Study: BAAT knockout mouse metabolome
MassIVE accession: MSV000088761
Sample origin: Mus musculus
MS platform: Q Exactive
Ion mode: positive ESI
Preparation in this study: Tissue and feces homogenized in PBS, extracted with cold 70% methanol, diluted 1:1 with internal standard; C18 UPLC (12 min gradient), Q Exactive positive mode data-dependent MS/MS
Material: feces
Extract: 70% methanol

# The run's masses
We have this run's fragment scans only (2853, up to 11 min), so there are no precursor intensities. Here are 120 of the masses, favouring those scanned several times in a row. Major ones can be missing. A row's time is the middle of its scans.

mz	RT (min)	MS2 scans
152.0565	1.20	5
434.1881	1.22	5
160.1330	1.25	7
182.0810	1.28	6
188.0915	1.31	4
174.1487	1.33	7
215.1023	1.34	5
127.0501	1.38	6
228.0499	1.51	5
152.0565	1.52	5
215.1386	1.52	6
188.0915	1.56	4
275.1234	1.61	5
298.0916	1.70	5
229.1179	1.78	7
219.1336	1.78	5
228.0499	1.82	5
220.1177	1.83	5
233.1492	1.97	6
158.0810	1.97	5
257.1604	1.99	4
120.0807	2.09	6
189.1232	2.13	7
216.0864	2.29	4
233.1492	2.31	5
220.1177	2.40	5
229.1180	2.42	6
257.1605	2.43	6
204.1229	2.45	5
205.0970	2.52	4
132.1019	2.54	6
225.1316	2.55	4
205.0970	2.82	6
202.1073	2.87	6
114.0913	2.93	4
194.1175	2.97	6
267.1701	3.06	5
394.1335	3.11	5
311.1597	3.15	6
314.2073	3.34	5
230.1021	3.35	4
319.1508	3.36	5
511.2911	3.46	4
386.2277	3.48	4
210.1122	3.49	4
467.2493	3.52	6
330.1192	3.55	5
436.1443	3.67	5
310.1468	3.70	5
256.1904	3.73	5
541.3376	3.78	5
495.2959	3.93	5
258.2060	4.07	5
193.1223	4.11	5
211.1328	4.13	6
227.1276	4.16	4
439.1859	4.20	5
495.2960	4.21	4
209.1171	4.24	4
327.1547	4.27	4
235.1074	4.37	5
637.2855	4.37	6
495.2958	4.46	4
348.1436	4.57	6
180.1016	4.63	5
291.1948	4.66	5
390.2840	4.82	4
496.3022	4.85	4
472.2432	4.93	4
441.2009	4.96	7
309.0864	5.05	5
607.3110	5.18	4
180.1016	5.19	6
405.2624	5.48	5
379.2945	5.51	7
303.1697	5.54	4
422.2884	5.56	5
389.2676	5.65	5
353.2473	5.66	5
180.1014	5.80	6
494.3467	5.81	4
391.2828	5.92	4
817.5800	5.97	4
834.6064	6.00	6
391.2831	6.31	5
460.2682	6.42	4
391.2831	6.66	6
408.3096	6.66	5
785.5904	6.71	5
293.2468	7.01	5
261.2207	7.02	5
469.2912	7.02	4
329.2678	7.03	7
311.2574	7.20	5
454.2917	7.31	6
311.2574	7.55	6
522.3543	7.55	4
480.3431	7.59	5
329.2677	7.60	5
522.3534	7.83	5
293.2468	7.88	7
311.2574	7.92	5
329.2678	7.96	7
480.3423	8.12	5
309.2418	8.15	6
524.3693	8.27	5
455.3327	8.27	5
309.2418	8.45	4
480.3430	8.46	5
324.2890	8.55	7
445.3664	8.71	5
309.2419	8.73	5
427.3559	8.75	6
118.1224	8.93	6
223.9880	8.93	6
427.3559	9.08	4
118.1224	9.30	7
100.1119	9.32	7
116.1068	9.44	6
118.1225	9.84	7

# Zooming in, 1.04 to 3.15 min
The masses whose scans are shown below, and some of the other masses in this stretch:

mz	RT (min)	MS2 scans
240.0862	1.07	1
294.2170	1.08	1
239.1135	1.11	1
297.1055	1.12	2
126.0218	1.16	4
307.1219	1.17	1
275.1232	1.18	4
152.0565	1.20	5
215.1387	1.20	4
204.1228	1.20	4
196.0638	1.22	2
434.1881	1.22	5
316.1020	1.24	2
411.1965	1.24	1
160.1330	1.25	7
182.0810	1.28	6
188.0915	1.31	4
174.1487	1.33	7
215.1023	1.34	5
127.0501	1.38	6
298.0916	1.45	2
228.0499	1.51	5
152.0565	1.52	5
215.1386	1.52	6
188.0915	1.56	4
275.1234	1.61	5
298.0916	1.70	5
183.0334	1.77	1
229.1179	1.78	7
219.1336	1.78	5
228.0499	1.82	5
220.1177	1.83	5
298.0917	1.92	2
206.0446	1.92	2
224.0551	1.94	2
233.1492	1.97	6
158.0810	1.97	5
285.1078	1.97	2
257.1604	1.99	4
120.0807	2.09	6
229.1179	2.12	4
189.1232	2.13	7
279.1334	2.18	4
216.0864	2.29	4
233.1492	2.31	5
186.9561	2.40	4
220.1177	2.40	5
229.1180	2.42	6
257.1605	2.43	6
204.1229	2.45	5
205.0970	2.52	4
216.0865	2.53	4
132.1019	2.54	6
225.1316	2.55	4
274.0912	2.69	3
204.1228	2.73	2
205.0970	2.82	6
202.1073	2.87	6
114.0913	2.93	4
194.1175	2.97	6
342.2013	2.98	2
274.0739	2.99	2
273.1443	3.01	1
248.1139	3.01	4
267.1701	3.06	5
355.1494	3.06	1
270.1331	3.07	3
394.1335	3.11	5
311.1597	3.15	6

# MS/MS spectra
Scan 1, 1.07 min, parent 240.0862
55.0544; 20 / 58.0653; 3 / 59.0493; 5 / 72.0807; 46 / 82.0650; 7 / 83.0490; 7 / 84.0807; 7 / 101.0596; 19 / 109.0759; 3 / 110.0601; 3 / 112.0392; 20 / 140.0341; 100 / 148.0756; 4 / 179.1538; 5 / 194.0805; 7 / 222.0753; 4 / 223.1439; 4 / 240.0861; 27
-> Likely formula C11H13NO5 ([M+H]+, ion C11H14NO5+). (p = 0.83).
Peak formulas, by exact mass: m/z 55.0544 C4H7+; m/z 59.0493 C3H7O+; m/z 72.0807 C4H10N+; m/z 82.0650 C5H8N+; m/z 83.0490 C5H7O+; m/z 84.0807 C5H10N+; m/z 101.0596 C5H9O2+; m/z 112.0392 C5H6NO2+; m/z 140.0341 C6H6NO3+; m/z 148.0756 C9H10NO+; m/z 194.0805 C10H12NO3+; m/z 222.0753 C11H12NO4+; m/z 240.0861 C11H14NO5+ precursor

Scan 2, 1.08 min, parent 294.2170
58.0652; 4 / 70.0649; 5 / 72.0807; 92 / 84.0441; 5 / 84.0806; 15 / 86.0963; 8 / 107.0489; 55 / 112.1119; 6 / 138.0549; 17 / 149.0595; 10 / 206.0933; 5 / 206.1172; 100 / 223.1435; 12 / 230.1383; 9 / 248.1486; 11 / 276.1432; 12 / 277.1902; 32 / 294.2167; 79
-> The ion is C16H28N3O2+. (p = 0.99).
Peak formulas, by exact mass: m/z 58.0652 C3H8N+; m/z 70.0649 C4H8N+; m/z 72.0807 C4H10N+; m/z 84.0441 C4H6NO+; m/z 84.0806 C5H10N+; m/z 86.0963 C5H12N+; m/z 107.0489 C7H7O+; m/z 112.1119 C7H14N+; m/z 138.0549 C7H8NO2+; m/z 149.0595 C9H9O2+; m/z 206.1172 C12H16NO2+; m/z 223.1435 C12H19N2O2+; m/z 277.1902 C16H25N2O2+; m/z 294.2167 C16H28N3O2+ precursor

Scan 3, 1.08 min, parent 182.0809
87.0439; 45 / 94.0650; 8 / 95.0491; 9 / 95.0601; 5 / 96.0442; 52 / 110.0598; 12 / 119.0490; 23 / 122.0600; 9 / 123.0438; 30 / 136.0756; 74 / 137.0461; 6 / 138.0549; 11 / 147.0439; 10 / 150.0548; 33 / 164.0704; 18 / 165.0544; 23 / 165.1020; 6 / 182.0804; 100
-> The ion is C9H12NO3+. (p = 1.00).
Peak formulas, by exact mass: m/z 87.0439 C4H7O2+; m/z 94.0650 C6H8N+; m/z 95.0491 C6H7O+; m/z 96.0442 C5H6NO+; m/z 110.0598 C6H8NO+; m/z 119.0490 C8H7O+; m/z 122.0600 C7H8NO+; m/z 123.0438 C7H7O2+; m/z 136.0756 C8H10NO+; m/z 138.0549 C7H8NO2+; m/z 147.0439 C9H7O2+; m/z 150.0548 C8H8NO2+; m/z 164.0704 C9H10NO2+; m/z 165.0544 C9H9O3+; m/z 182.0804 C9H12NO3+ precursor

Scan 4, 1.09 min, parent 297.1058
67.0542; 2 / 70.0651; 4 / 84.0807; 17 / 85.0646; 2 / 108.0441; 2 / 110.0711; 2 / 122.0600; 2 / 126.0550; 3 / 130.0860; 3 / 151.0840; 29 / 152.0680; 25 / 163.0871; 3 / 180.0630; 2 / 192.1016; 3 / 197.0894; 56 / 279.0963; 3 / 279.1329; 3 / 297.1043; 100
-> Likely formula C11H18N2O6 ([M+Na]+, ion C11H18N2NaO6+). (p = 0.92). Class: Carboxylic acids and derivatives.
Peak formulas, by exact mass: m/z 70.0651 C4H8N+; m/z 84.0807 C5H10N+; m/z 108.0441 C6H6NO+; m/z 126.0550 C6H8NO2+; m/z 130.0860 C6H12NO2+; m/z 151.0840 C6H12N2NaO+; m/z 152.0680 C6H11NNaO2+; m/z 163.0871 C9H11N2O+; m/z 197.0894 C7H14N2NaO3+; m/z 297.1043 C11H18N2NaO6+ precursor

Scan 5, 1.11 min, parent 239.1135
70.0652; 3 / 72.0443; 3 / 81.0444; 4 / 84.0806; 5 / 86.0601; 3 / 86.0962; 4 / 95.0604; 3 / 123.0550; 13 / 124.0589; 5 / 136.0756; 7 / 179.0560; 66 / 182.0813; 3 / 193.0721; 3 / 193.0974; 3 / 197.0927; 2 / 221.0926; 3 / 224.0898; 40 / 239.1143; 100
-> Likely formula C10H14N4O3 ([M+H]+, ion C10H15N4O3+). (p = 0.77).
Peak formulas, by exact mass: m/z 70.0652 C4H8N+; m/z 72.0443 C3H6NO+; m/z 81.0444 C4H5N2+; m/z 84.0806 C5H10N+; m/z 86.0962 C5H12N+; m/z 95.0604 C5H7N2+; m/z 123.0550 C6H7N2O+; m/z 136.0756 C8H10NO+; m/z 179.0560 C7H7N4O2+; m/z 182.0813 C9H12NO3+; m/z 193.0721 C8H9N4O2+; m/z 224.0898 C9H12N4O3+•; m/z 239.1143 C10H15N4O3+ precursor
Ranked candidates for C10H14N4O3 [M+H]+: CC1=Nc2c([nH]c(=O)[nH]c2=O)N(CCO)C1C (10%); other (90%)

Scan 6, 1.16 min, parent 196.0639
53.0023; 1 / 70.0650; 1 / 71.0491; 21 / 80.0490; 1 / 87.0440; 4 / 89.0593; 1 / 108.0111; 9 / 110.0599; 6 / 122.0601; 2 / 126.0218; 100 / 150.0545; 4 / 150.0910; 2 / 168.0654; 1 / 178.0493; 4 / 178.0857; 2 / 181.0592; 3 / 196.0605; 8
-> Likely formula C6H13NO4S ([M+H]+, ion C6H14NO4S+). (p = 0.96).
Peak formulas, by exact mass: m/z 71.0491 C4H7O+; m/z 108.0111 C2H6NO2S+; m/z 110.0599 C6H8NO+; m/z 126.0218 C2H8NO3S+
Ranked candidates for C6H13NO4S [M+H]+: 2-(butanoylamino)ethanesulfonic acid, CCCC(=O)NCCS(=O)(=O)O (in silico) (21%); other (79%)

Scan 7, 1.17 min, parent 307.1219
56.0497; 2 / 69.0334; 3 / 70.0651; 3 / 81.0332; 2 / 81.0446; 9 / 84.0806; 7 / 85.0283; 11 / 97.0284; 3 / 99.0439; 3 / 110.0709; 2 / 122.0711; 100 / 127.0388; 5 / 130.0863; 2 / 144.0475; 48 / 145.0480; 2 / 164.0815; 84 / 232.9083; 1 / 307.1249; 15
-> Likely formula C14H19N4O2S ([M]+, ion C14H19N4O2S+). (p = 0.97). Class: Diazines.
Peak formulas, by exact mass: m/z 81.0446 C4H5N2+; m/z 84.0806 C5H10N+; m/z 85.0283 C4H5O2+; m/z 122.0711 C6H8N3+; m/z 144.0475 C6H10NOS+; m/z 164.0815 C8H10N3O+; m/z 307.1249 C14H19N4O2S+ precursor
Ranked candidates for C14H19N4O2S [M]+: CC(=O)Nc1nc(C)ncc1C[n+]1csc(CCO)c1C (in silico) (20%); CC(=O)OCCc1sc[n+](Cc2cnc(C)nc2N)c1C (9%); CC(=O)Nc1ccc(C[n+]2csc(CCO)c2C)c(N)n1 (3%); other (68%)

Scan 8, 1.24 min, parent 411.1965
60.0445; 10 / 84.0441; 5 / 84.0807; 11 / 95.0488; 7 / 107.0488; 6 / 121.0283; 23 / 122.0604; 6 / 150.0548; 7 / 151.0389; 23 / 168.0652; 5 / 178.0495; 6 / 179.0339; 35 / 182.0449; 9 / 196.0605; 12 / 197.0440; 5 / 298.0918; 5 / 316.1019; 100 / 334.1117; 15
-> Likely formula C16H27NO10 ([M+NH4]+, ion C16H31N2O10+). (p = 0.93). Class: Organooxygen compounds.
Peak formulas, by exact mass: m/z 60.0445 C2H6NO+; m/z 84.0441 C4H6NO+; m/z 84.0807 C5H10N+; m/z 95.0488 C6H7O+; m/z 107.0488 C7H7O+; m/z 121.0283 C7H5O2+; m/z 122.0604 C7H8NO+; m/z 150.0548 C8H8NO2+; m/z 151.0389 C8H7O3+; m/z 168.0652 C8H10NO3+; m/z 178.0495 C9H8NO3+; m/z 179.0339 C9H7O4+; m/z 182.0449 C8H8NO4+; m/z 196.0605 C9H10NO4+; m/z 197.0440 C9H9O5+; m/z 298.0918 C13H16NO7+; m/z 316.1019 C13H18NO8+; m/z 334.1117 C13H20NO9+

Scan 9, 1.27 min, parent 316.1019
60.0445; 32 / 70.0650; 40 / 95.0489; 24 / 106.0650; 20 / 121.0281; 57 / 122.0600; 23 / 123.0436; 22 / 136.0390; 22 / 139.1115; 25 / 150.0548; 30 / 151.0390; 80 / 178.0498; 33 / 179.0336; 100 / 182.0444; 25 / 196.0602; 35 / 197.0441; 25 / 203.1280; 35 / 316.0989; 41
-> The ion is C13H18NO8+. (p = 0.99).
Peak formulas, by exact mass: m/z 60.0445 C2H6NO+; m/z 70.0650 C4H8N+; m/z 95.0489 C6H7O+; m/z 106.0650 C7H8N+; m/z 121.0281 C7H5O2+; m/z 122.0600 C7H8NO+; m/z 123.0436 C7H7O2+; m/z 136.0390 C7H6NO2+; m/z 139.1115 C9H15O+; m/z 150.0548 C8H8NO2+; m/z 151.0390 C8H7O3+; m/z 178.0498 C9H8NO3+; m/z 179.0336 C9H7O4+; m/z 182.0444 C8H8NO4+; m/z 196.0602 C9H10NO4+; m/z 197.0441 C9H9O5+; m/z 316.0989 C13H18NO8+ precursor

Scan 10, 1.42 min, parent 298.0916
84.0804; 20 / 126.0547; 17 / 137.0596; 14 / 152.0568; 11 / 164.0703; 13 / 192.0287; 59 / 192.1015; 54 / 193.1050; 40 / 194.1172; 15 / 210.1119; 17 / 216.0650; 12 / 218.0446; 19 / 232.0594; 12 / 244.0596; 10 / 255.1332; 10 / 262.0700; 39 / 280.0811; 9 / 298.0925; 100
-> Ion formula probably C13H16NO7+. (p = 0.80).
Peak formulas, by exact mass: m/z 84.0804 C5H10N+; m/z 126.0547 C6H8NO2+; m/z 137.0596 C8H9O2+; m/z 164.0703 C9H10NO2+; m/z 192.0287 C9H6NO4+; m/z 192.1015 C11H14NO2+; m/z 210.1119 C11H16NO3+; m/z 216.0650 C12H10NO3+; m/z 218.0446 C11H8NO4+; m/z 232.0594 C12H10NO4+; m/z 244.0596 C13H10NO4+; m/z 262.0700 C13H12NO5+; m/z 280.0811 C13H14NO6+; m/z 298.0925 C13H16NO7+ precursor

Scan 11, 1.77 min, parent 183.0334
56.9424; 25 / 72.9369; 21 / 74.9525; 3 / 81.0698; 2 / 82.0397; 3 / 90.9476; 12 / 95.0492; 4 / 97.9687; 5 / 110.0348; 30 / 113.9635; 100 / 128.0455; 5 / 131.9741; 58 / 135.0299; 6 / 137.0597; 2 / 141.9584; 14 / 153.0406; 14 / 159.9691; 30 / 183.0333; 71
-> Reads as iron adduct ion (FeC7H13NO+). (p = 0.76)

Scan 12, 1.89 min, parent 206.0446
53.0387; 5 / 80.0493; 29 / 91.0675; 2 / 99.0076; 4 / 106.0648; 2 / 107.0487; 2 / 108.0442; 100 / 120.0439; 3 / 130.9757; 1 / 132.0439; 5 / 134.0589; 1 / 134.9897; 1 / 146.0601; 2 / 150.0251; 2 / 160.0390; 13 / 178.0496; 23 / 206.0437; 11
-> The ion is C10H8NO4+. (p = 0.99).
Peak formulas, by exact mass: m/z 53.0387 C4H5+; m/z 108.0442 C6H6NO+; m/z 132.0439 C8H6NO+; m/z 160.0390 C9H6NO2+; m/z 178.0496 C9H8NO3+; m/z 206.0437 C10H8NO4+ precursor

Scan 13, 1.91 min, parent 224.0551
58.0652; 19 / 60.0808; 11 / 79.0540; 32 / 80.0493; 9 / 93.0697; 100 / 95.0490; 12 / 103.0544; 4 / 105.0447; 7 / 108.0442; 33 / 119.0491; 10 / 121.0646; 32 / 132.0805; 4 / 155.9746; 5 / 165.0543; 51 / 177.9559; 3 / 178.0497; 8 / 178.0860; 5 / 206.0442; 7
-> Ion formula probably C10H10NO5+. (p = 0.69).
Peak formulas, by exact mass: m/z 79.0540 C6H7+; m/z 80.0493 C5H6N+; m/z 93.0697 C7H9+; m/z 95.0490 C6H7O+; m/z 108.0442 C6H6NO+; m/z 119.0491 C8H7O+; m/z 121.0646 C8H9O+; m/z 165.0543 C9H9O3+; m/z 178.0497 C9H8NO3+; m/z 206.0442 C10H8NO4+

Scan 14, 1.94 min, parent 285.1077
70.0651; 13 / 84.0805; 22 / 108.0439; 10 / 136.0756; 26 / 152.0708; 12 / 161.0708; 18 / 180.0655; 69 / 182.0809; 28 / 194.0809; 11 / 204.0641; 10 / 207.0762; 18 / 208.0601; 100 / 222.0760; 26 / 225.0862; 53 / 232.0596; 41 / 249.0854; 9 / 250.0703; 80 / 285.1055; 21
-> The ion is C12H17N2O6+. (p = 0.99).
Peak formulas, by exact mass: m/z 70.0651 C4H8N+; m/z 84.0805 C5H10N+; m/z 108.0439 C6H6NO+; m/z 136.0756 C8H10NO+; m/z 152.0708 C8H10NO2+; m/z 161.0708 C9H9N2O+; m/z 180.0655 C9H10NO3+; m/z 182.0809 C9H12NO3+; m/z 194.0809 C10H12NO3+; m/z 207.0762 C10H11N2O3+; m/z 208.0601 C10H10NO4+; m/z 222.0760 C11H12NO4+; m/z 225.0862 C10H13N2O4+; m/z 232.0596 C12H10NO4+; m/z 250.0703 C12H12NO5+; m/z 285.1055 C12H17N2O6+ precursor

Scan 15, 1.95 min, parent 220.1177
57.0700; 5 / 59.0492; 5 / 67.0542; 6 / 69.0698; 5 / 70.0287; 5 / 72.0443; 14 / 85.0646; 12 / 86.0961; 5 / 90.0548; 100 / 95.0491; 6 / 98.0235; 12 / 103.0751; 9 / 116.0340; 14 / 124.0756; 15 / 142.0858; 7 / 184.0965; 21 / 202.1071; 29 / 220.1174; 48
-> [M+H]+ of pantothenic acid (C9H17NO5); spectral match. CC(C)(CO)C(O)C(=O)NCCC(=O)O Isomers are not excluded. (Organic oxygen compounds / Organooxygen compounds).
Peak formulas, by exact mass: m/z 57.0700 C4H9+; m/z 59.0492 C3H7O+; m/z 67.0542 C5H7+; m/z 69.0698 C5H9+; m/z 70.0287 C3H4NO+; m/z 72.0443 C3H6NO+; m/z 85.0646 C5H9O+; m/z 86.0961 C5H12N+; m/z 90.0548 C3H8NO2+; m/z 95.0491 C6H7O+; m/z 98.0235 C4H4NO2+; m/z 103.0751 C5H11O2+ (*C(O)C(C)(C)CO); m/z 116.0340 C4H6NO3+ (*C(=O)NCCC(=O)O); m/z 124.0756 C7H10NO+; m/z 142.0858 C7H12NO2+; m/z 184.0965 C9H14NO3+; m/z 202.1071 C9H16NO4+; m/z 220.1174 C9H18NO5+ precursor

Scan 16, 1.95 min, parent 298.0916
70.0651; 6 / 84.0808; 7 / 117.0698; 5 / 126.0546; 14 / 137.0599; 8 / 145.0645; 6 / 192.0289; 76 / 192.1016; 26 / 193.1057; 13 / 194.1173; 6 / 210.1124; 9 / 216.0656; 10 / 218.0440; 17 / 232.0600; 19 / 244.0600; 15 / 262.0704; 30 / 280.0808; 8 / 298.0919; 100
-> Ion formula probably C13H16NO7+. (p = 0.80).
Peak formulas, by exact mass: m/z 70.0651 C4H8N+; m/z 84.0808 C5H10N+; m/z 117.0698 C9H9+; m/z 126.0546 C6H8NO2+; m/z 137.0599 C8H9O2+; m/z 145.0645 C10H9O+; m/z 192.0289 C9H6NO4+; m/z 192.1016 C11H14NO2+; m/z 210.1124 C11H16NO3+; m/z 216.0656 C12H10NO3+; m/z 218.0440 C11H8NO4+; m/z 232.0600 C12H10NO4+; m/z 244.0600 C13H10NO4+; m/z 262.0704 C13H12NO5+; m/z 280.0808 C13H14NO6+; m/z 298.0919 C13H16NO7+ precursor

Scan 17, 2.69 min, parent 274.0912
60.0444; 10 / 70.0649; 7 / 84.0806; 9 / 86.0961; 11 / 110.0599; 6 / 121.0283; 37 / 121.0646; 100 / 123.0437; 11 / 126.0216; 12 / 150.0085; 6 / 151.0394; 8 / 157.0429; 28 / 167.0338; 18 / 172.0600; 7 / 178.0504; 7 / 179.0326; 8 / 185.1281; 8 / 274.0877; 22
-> The ion is C11H16NO7+. (p = 0.91).
Peak formulas, by exact mass: m/z 60.0444 C2H6NO+; m/z 70.0649 C4H8N+; m/z 84.0806 C5H10N+; m/z 86.0961 C5H12N+; m/z 110.0599 C6H8NO+; m/z 121.0283 C7H5O2+; m/z 121.0646 C8H9O+; m/z 123.0437 C7H7O2+; m/z 151.0394 C8H7O3+; m/z 167.0338 C8H7O4+; m/z 172.0600 C7H10NO4+; m/z 178.0504 C9H8NO3+; m/z 179.0326 C9H7O4+

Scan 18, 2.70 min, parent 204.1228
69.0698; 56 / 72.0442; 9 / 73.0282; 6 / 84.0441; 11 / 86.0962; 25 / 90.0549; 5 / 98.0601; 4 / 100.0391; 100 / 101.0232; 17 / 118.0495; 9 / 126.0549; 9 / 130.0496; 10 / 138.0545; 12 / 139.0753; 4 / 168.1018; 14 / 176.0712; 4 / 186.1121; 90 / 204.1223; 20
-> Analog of 2-(3-carboxypropanoylamino)-3-methylpentanoic acid (CCC(C)C(NC(=O)CCC(=O)O)C(=O)O); mass difference -27.9949, -CO. So [M+H]+ of C9H17NO4. The formula is firmer than the structure.
Peak formulas, by exact mass: m/z 69.0698 C5H9+; m/z 72.0442 C3H6NO+; m/z 73.0282 C3H5O2+; m/z 84.0441 C4H6NO+; m/z 86.0962 C5H12N+; m/z 90.0549 C3H8NO2+; m/z 98.0601 C5H8NO+; m/z 100.0391 C4H6NO2+; m/z 101.0232 C4H5O3+; m/z 118.0495 C4H8NO3+; m/z 126.0549 C6H8NO2+; m/z 168.1018 C9H14NO2+; m/z 186.1121 C9H16NO3+; m/z 204.1223 C9H18NO4+ precursor

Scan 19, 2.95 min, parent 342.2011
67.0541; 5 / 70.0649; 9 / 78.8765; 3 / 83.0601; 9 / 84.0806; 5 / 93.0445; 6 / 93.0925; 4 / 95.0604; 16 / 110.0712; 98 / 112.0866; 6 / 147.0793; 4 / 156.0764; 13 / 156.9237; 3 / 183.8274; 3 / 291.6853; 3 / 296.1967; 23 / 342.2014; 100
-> Likely formula C16H27N3O5 ([M+H]+, ion C16H28N3O5+). (p = 0.88). Class: Carboxylic acids and derivatives.
Peak formulas, by exact mass: m/z 67.0541 C5H7+; m/z 70.0649 C4H8N+; m/z 83.0601 C4H7N2+; m/z 84.0806 C5H10N+; m/z 93.0445 C5H5N2+; m/z 95.0604 C5H7N2+; m/z 110.0712 C5H8N3+; m/z 112.0866 C5H10N3+; m/z 156.0764 C6H10N3O2+; m/z 296.1967 C15H26N3O3+; m/z 342.2014 C16H28N3O5+ precursor
Ranked candidates for C16H27N3O5 [M+H]+: O=C(CC(O)CCCCCCCO)NC(Cc1cnc[nH]1)C(=O)O (in silico) (16%); other (84%)

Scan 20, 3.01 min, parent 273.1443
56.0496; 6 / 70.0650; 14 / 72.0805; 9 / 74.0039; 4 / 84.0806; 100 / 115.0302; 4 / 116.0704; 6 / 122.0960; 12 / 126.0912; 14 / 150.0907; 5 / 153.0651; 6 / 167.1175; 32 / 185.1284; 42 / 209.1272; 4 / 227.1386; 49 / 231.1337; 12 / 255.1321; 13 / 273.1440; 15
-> Likely formula C12H20N2O5 ([M+H]+, ion C12H21N2O5+). (p = 0.89). Class: Carboxylic acids and derivatives.
Peak formulas, by exact mass: m/z 56.0496 C3H6N+; m/z 70.0650 C4H8N+; m/z 72.0805 C4H10N+; m/z 84.0806 C5H10N+; m/z 116.0704 C5H10NO2+; m/z 122.0960 C8H12N+; m/z 126.0912 C7H12NO+; m/z 150.0907 C9H12NO+; m/z 153.0651 C7H9N2O2+; m/z 167.1175 C9H15N2O+; m/z 185.1284 C9H17N2O2+; m/z 209.1272 C11H17N2O2+; m/z 227.1386 C11H19N2O3+; m/z 231.1337 C10H19N2O4+; m/z 273.1440 C12H21N2O5+ precursor
Ranked candidates for C12H20N2O5 [M+H]+: 2-acetamido-6-(4-hydroxy-2-oxopyrrolidin-1-yl)hexanoic acid, CC(=O)NC(CCCCN1CC(O)CC1=O)C(=O)O (50%); other (50%)

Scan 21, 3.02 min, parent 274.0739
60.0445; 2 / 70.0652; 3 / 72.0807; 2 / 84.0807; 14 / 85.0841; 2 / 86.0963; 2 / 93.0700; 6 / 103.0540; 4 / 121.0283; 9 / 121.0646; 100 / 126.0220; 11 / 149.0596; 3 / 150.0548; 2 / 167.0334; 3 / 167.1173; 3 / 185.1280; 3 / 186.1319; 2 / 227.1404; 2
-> Likely formula C11H15NO5S ([M+H]+, ion C11H16NO5S+). (p = 0.96).
Peak formulas, by exact mass: m/z 84.0807 C5H10N+; m/z 93.0700 C7H9+; m/z 103.0540 C8H7+; m/z 121.0283 C7H5O2+; m/z 121.0646 C8H9O+; m/z 126.0220 C2H8NO3S+
Ranked candidates for C11H15NO5S [M+H]+: O=C(CCc1cccc(O)c1)NCCS(=O)(=O)O (in silico) (19%); other (81%)

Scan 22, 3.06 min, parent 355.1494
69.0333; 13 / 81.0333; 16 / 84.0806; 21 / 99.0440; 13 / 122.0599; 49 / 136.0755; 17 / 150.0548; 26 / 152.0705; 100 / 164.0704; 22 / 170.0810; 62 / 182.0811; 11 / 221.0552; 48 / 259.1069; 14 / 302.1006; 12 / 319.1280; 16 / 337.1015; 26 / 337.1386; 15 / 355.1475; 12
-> Ion formula probably C16H23N2O7+. (p = 0.50).
Peak formulas, by exact mass: m/z 69.0333 C4H5O+; m/z 81.0333 C5H5O+; m/z 84.0806 C5H10N+; m/z 99.0440 C5H7O2+; m/z 122.0599 C7H8NO+; m/z 136.0755 C8H10NO+; m/z 150.0548 C8H8NO2+; m/z 152.0705 C8H10NO2+; m/z 164.0704 C9H10NO2+; m/z 170.0810 C8H12NO3+; m/z 182.0811 C9H12NO3+; m/z 221.0552 C10H9N2O4+; m/z 259.1069 C14H15N2O3+; m/z 302.1006 C16H16NO5+; m/z 319.1280 C16H19N2O5+; m/z 337.1386 C16H21N2O6+; m/z 355.1475 C16H23N2O7+ precursor

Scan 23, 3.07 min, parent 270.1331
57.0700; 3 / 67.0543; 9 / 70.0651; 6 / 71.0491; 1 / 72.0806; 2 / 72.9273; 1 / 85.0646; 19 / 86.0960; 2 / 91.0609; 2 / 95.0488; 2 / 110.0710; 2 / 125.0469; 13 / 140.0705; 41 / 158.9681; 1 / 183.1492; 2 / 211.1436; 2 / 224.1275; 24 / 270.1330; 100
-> Likely formula C13H19NO5 ([M+H]+, ion C13H20NO5+). (p = 0.93).
Peak formulas, by exact mass: m/z 57.0700 C4H9+; m/z 67.0543 C5H7+; m/z 70.0651 C4H8N+; m/z 72.0806 C4H10N+; m/z 85.0646 C5H9O+; m/z 86.0960 C5H12N+; m/z 95.0488 C6H7O+; m/z 125.0469 C6H7NO2+•; m/z 140.0705 C7H10NO2+; m/z 224.1275 C12H18NO3+; m/z 270.1330 C13H20NO5+ precursor

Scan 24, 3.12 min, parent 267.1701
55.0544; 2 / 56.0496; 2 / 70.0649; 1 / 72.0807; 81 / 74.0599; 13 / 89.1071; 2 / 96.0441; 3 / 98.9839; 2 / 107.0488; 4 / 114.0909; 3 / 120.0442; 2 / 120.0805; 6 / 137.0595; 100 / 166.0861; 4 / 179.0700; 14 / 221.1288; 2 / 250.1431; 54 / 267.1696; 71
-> The ion is C14H23N2O3+. (p = 1.00). Class: Phenols.
Peak formulas, by exact mass: m/z 72.0807 C4H10N+; m/z 74.0599 C3H8NO+; m/z 120.0805 C8H10N+; m/z 137.0595 C8H9O2+; m/z 166.0861 C9H12NO2+; m/z 179.0700 C10H11O3+; m/z 250.1431 C14H20NO3+; m/z 267.1696 C14H23N2O3+ precursor

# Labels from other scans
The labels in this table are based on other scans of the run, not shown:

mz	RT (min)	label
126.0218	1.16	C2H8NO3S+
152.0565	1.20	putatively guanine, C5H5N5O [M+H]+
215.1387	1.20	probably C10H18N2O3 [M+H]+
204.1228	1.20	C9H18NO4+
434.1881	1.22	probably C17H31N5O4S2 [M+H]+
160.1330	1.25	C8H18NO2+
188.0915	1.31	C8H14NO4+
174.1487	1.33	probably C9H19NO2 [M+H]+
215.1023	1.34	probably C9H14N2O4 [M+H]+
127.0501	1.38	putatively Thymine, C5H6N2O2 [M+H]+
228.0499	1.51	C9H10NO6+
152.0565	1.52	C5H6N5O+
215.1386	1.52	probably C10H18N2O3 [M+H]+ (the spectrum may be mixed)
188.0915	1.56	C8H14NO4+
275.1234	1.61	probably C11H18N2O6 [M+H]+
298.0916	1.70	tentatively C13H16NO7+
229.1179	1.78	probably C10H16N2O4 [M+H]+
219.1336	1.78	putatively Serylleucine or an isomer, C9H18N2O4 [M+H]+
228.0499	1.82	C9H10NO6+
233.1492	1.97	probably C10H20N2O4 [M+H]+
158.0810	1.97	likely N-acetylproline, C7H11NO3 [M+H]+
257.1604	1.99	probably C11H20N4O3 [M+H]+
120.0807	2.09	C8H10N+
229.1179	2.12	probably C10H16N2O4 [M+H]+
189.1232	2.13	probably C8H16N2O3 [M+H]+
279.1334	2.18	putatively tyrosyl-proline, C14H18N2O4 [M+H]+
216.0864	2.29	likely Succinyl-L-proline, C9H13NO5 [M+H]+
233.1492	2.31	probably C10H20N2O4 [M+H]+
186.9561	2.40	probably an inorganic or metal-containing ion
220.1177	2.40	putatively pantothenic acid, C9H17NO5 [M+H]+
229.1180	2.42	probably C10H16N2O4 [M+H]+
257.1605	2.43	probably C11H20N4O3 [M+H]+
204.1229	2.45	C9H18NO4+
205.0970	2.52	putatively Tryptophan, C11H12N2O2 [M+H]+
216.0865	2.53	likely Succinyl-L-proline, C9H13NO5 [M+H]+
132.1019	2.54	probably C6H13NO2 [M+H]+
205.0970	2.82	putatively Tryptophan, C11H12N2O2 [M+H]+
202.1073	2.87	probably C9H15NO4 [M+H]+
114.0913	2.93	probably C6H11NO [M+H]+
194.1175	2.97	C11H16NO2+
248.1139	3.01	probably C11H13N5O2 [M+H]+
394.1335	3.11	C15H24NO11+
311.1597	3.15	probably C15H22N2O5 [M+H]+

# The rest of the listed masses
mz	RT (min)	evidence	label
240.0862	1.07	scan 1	probably C11H13NO5 [M+H]+
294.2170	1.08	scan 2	C16H28N3O2+
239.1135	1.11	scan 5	probably C10H14N4O3 [M+H]+
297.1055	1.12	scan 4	probably C11H18N2O6 [M+Na]+
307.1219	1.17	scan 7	probably C14H19N4O2S [M]+
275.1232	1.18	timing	probably [M+H]+ of the molecule that gives 297.1055 (C11H18N2O6)
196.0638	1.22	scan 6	probably C6H13NO4S [M+H]+
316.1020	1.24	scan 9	C13H18NO8+
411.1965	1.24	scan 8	probably C16H27NO10 [M+NH4]+
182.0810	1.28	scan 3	C9H12NO3+
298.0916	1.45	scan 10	tentatively C13H16NO7+
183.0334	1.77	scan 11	probably an iron adduct ion
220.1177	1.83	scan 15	putatively pantothenic acid, C9H17NO5 [M+H]+
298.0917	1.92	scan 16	tentatively C13H16NO7+
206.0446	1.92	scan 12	C10H8NO4+
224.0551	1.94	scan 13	tentatively C10H10NO5+
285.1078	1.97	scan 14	C12H17N2O6+
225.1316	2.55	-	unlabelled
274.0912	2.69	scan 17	C11H16NO7+
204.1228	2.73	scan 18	probably C9H17NO4 [M+H]+
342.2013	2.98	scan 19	probably C16H27N3O5 [M+H]+
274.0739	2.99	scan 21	probably C11H15NO5S [M+H]+
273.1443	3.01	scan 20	probably C12H20N2O5 [M+H]+
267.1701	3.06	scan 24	C14H23N2O3+
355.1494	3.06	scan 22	tentatively C16H23N2O7+
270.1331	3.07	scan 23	probably C13H19NO5 [M+H]+

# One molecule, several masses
- At 1.12 min, 2 masses probably come from one molecule, C11H18N2O6: 297.1055 [M+Na]+ and 275.1232 [M+H]+.